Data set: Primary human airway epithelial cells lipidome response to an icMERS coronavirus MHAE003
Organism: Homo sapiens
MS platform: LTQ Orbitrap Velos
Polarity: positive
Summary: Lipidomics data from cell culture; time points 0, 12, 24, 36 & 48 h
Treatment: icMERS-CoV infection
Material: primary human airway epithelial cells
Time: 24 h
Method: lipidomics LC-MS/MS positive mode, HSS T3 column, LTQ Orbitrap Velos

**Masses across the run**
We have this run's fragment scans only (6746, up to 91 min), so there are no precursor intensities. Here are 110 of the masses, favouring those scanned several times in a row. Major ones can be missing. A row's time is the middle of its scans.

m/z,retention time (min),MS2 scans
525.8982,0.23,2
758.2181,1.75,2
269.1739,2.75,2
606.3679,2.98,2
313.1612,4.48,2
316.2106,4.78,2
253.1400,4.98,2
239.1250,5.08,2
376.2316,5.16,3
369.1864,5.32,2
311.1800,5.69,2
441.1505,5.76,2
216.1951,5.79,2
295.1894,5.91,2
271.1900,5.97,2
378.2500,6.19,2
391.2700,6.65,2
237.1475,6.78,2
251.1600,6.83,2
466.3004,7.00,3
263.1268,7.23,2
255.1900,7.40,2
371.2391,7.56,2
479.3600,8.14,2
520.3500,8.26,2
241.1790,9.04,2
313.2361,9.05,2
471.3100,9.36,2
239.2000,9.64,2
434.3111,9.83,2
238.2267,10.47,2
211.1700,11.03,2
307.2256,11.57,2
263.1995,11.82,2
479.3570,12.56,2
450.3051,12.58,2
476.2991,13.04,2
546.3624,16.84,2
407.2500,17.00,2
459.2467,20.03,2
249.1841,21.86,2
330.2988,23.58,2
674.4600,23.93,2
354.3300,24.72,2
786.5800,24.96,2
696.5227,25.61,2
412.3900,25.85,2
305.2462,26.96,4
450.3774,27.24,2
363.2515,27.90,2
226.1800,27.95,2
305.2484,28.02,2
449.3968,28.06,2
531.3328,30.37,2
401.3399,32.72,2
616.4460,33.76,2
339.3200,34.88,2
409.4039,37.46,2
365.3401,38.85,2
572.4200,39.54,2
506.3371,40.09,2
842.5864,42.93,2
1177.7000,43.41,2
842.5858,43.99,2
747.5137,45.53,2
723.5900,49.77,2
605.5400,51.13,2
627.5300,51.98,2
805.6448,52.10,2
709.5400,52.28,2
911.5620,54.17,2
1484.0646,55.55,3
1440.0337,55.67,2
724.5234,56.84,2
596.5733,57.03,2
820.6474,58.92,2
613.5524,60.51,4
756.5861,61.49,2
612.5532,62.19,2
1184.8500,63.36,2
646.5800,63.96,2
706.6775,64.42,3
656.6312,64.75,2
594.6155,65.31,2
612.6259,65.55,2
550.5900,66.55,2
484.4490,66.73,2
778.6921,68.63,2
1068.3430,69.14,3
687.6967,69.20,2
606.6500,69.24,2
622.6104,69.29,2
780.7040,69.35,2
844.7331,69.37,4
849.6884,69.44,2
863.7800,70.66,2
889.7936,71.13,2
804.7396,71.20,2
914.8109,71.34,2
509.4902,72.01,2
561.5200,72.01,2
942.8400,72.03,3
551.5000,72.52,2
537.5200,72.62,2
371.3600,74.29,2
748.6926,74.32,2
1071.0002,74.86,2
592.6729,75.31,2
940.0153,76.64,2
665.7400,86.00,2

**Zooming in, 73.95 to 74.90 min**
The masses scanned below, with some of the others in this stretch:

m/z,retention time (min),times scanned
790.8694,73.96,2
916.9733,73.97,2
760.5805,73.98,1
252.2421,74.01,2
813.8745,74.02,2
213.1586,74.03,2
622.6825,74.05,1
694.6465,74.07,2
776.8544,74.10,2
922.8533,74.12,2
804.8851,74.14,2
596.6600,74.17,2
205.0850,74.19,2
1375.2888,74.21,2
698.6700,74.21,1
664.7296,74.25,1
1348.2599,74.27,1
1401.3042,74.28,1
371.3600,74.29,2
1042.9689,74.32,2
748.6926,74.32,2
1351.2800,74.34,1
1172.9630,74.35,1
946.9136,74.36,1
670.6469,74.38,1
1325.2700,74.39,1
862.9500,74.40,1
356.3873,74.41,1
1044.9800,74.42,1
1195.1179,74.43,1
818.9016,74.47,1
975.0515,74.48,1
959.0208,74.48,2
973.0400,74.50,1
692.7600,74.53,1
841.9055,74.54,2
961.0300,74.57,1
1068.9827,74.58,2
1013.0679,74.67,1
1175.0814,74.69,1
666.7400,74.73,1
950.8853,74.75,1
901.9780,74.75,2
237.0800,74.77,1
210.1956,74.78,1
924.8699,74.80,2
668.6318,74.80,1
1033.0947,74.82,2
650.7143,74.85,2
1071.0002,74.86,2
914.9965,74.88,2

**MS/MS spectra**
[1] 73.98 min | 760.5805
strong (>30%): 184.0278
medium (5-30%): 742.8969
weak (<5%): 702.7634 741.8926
The ion is C42H83NO8P+. (p = 0.96). Likely class: Glycerophospholipids.
Fragment ions:
  m/z 184.0278 C8H9O3P+•

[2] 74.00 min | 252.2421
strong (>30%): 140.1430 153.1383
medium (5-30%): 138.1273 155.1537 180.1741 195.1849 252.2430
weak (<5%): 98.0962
Likely formula C15H29N3 ([M+H]+, ion C15H30N3+). (p = 0.98).
Fragment ions:
  m/z 252.2430 precursor
  m/z 195.1849 C12H23N2+
  m/z 180.1741 C12H22N+
  m/z 155.1537 C9H19N2+
  m/z 153.1383 C9H17N2+
  m/z 140.1430 C9H18N+
  m/z 138.1273 C9H16N+
  m/z 98.0962 C6H12N+

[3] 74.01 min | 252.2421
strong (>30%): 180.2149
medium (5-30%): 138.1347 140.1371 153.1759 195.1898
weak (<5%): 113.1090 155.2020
The ion is C15H30N3+. A better scan would help confirm this. Some main peaks are unassigned, so the spectrum may be mixed.

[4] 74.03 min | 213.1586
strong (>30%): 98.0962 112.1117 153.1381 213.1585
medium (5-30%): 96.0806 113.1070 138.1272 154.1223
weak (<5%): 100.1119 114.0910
Likely formula C11H20N2O2 ([M+H]+, ion C11H21N2O2+). (p = 0.90).
Fragment ions:
  m/z 213.1585 precursor
  m/z 154.1223 C9H16NO+
  m/z 153.1381 C9H17N2+
  m/z 138.1272 C9H16N+
  m/z 113.1070 C6H13N2+
  m/z 112.1117 C7H14N+
  m/z 100.1119 C6H14N+
  m/z 98.0962 C6H12N+
  m/z 96.0806 C6H10N+

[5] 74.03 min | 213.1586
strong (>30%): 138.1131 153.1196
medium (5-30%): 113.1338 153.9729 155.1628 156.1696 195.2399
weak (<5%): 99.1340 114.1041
Tentative composition C11H21N2O2+. Some main peaks are unassigned, so the spectrum may be mixed.

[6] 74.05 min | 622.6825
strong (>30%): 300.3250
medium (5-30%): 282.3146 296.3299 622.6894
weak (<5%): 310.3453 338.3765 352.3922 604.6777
Tentative composition C42H88NO+. (p = 0.67).
Fragment ions:
  m/z 622.6894 precursor
  m/z 338.3765 C23H48N+
  m/z 310.3453 C21H44N+
  m/z 300.3250 C19H42NO+
  m/z 296.3299 C20H42N+
  m/z 282.3146 C19H40N+

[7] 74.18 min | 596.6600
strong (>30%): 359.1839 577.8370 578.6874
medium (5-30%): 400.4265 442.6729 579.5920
Likely inorganic or metal-containing ion. (p = 0.65)

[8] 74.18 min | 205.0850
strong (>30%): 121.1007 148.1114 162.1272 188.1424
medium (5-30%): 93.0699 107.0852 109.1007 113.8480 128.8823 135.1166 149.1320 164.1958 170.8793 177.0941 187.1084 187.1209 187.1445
Tentative composition C12H13O3+. The call may need more than this one scan.

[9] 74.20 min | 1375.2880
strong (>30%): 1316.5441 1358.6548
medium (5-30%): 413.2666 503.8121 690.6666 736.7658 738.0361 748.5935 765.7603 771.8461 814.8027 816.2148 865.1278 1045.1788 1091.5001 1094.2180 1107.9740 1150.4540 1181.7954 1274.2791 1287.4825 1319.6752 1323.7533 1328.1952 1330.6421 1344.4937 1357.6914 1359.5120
Tentative composition C94H168NO4+. Another ion of the same compound would help confirm this.

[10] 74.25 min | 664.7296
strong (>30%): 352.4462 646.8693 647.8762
Likely inorganic or metal-containing ion. A better scan would help confirm this. (p = 0.77)

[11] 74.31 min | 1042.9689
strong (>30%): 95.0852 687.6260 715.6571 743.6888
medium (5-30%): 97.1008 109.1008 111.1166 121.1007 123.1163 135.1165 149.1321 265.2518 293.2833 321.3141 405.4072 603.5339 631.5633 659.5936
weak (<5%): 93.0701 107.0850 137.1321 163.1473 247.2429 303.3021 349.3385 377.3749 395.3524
Likely formula C67H124O6 ([M+NH4]+, ion C67H128NO6+). (p = 0.97). Likely class: Glycerolipids.
Fragment ions:
  m/z 743.6888 C49H91O4+
  m/z 715.6571 C47H87O4+
  m/z 687.6260 C45H83O4+
  m/z 659.5936 C43H79O4+
  m/z 631.5633 C41H75O4+
  m/z 603.5339 C39H71O4+
  m/z 405.4072 C28H53O+
  m/z 377.3749 C26H49O+
  m/z 321.3141 C22H41O+
  m/z 293.2833 C20H37O+
  m/z 265.2518 C18H33O+
  m/z 149.1321 C11H17+
  m/z 137.1321 C10H17+
  m/z 135.1165 C10H15+
  m/z 123.1163 C9H15+
  m/z 121.1007 C9H13+
  m/z 111.1166 C8H15+
  m/z 109.1008 C8H13+
  m/z 97.1008 C7H13+
  m/z 95.0852 C7H11+

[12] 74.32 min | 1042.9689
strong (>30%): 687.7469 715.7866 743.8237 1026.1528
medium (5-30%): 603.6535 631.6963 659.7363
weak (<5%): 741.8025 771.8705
Tentative composition C67H128NO6+.

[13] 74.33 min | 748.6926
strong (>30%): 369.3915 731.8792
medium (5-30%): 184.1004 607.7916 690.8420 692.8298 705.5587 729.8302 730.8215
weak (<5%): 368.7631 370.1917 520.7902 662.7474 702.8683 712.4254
Tentative composition C51H90NO2+.

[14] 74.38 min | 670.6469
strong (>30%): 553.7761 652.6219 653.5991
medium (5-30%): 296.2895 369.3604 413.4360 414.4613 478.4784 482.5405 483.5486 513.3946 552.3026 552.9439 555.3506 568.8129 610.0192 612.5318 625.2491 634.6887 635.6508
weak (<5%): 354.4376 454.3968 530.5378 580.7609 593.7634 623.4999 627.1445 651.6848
Tentative composition C45H84NO2+. A better scan would help confirm this.

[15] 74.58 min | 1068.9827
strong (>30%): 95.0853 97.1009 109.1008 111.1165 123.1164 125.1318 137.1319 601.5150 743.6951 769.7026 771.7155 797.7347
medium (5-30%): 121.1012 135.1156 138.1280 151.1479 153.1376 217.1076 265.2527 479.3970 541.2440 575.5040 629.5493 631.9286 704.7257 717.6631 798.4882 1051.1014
The ion is C69H130NO6+. (p = 0.93). Likely class: Glycerolipids.
Fragment ions:
  m/z 797.7347 C53H97O4+
  m/z 769.7026 C51H93O4+
  m/z 717.6631 C46H87NO4+•
  m/z 704.7257 C47H94NO2+
  m/z 629.5493 C41H73O4+
  m/z 601.5150 C39H69O4+
  m/z 479.3970 C29H53NO4+•
  m/z 265.2527 C18H33O+
  m/z 217.1076 C10H17O5+
  m/z 151.1479 C11H19+
  m/z 137.1319 C10H17+
  m/z 135.1156 C10H15+
  m/z 125.1318 C9H17+
  m/z 123.1164 C9H15+
  m/z 121.1012 C9H13+
  m/z 111.1165 C8H15+
  m/z 109.1008 C8H13+
  m/z 97.1009 C7H13+
  m/z 95.0853 C7H11+

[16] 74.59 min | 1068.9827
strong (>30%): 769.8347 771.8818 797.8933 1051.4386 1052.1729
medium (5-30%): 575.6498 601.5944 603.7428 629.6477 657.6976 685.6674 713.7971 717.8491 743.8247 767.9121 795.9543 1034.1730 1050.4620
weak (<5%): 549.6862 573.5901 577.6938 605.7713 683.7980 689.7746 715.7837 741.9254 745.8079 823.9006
Tentative composition C69H130NO6+.

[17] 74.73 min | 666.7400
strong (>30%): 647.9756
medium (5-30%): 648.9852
Likely inorganic or metal-containing ion. A better scan would help confirm this. (p = 0.70)

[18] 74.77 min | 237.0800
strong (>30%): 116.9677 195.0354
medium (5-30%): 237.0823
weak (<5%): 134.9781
Likely inorganic or metal-containing ion. (p = 0.93)

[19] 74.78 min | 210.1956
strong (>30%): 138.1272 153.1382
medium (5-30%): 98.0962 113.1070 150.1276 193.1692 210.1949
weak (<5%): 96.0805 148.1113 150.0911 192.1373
Likely formula C12H23N3 ([M+H]+, ion C12H24N3+). (p = 0.85).
Fragment ions:
  m/z 210.1949 precursor
  m/z 193.1692 C12H21N2+
  m/z 153.1382 C9H17N2+
  m/z 150.1276 C10H16N+
  m/z 138.1272 C9H16N+
  m/z 113.1070 C6H13N2+
  m/z 98.0962 C6H12N+

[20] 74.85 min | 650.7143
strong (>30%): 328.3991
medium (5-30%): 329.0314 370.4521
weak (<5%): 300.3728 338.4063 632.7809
The ion is C44H92NO+. A better scan would help confirm this. Some main peaks are unassigned, so the spectrum may be mixed.

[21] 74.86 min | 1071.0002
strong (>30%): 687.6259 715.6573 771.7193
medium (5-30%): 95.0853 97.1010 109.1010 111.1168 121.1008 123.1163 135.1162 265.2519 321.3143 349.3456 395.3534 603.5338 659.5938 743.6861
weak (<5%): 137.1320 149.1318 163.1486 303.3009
Likely formula C69H128O6 ([M+NH4]+, ion C69H132NO6+). (p = 0.99). Likely class: Glycerolipids.
Fragment ions:
  m/z 771.7193 C51H95O4+
  m/z 743.6861 C49H91O4+
  m/z 715.6573 C47H87O4+
  m/z 687.6259 C45H83O4+
  m/z 659.5938 C43H79O4+
  m/z 603.5338 C39H71O4+
  m/z 349.3456 C24H45O+
  m/z 321.3143 C22H41O+
  m/z 265.2519 C18H33O+
  m/z 137.1320 C10H17+
  m/z 135.1162 C10H15+
  m/z 123.1163 C9H15+
  m/z 121.1008 C9H13+
  m/z 111.1168 C8H15+
  m/z 109.1010 C8H13+
  m/z 97.1010 C7H13+
  m/z 95.0853 C7H11+

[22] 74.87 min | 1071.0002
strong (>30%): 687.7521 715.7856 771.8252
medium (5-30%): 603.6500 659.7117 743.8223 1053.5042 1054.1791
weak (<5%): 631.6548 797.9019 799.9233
Tentative composition C69H132NO6+.

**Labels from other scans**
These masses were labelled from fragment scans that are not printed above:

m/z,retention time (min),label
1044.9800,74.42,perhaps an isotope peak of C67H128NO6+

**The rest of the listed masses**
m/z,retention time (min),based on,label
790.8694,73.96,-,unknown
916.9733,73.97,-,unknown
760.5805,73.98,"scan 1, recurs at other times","C42H83NO8P+ (perhaps background, or a peak's tail)"
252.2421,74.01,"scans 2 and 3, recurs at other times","probably C15H29N3 [M+H]+ (perhaps background, or a peak's tail)"
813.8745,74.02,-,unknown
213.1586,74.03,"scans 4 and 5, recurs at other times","probably C11H20N2O2 [M+H]+ (perhaps background, or a peak's tail)"
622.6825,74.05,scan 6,tentatively C42H88NO+
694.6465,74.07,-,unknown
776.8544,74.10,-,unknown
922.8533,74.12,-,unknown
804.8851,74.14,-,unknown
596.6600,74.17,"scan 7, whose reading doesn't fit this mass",unknown
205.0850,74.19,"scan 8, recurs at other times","tentatively C12H13O3+ (perhaps background, or a peak's tail)"
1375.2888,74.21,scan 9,tentatively C94H168NO4+
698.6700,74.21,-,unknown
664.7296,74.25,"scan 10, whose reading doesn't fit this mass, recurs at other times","unknown (perhaps background, or a peak's tail)"
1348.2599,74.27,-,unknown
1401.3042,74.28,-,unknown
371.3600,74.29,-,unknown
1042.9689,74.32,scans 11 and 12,probably C67H124O6 [M+NH4]+
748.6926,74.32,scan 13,tentatively C51H90NO2+
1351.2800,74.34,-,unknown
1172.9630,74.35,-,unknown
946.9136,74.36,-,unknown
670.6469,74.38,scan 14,tentatively C45H84NO2+
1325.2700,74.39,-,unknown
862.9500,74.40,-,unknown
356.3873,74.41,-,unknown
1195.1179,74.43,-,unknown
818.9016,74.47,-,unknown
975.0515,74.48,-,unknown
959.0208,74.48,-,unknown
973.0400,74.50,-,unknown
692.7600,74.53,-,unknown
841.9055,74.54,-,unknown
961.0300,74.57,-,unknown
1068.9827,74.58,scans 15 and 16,C69H130NO6+
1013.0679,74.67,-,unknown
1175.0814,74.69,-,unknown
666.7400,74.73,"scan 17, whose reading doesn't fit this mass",unknown
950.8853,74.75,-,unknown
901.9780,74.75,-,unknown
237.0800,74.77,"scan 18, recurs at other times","probably an inorganic or metal-containing ion (perhaps background, or a peak's tail)"
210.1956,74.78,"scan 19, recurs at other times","probably C12H23N3 [M+H]+ (perhaps background, or a peak's tail)"
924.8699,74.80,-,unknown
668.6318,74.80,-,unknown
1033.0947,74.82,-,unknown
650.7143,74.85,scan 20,probably C44H92NO+ (the spectrum may be mixed)
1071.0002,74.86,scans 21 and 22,probably C69H128O6 [M+NH4]+
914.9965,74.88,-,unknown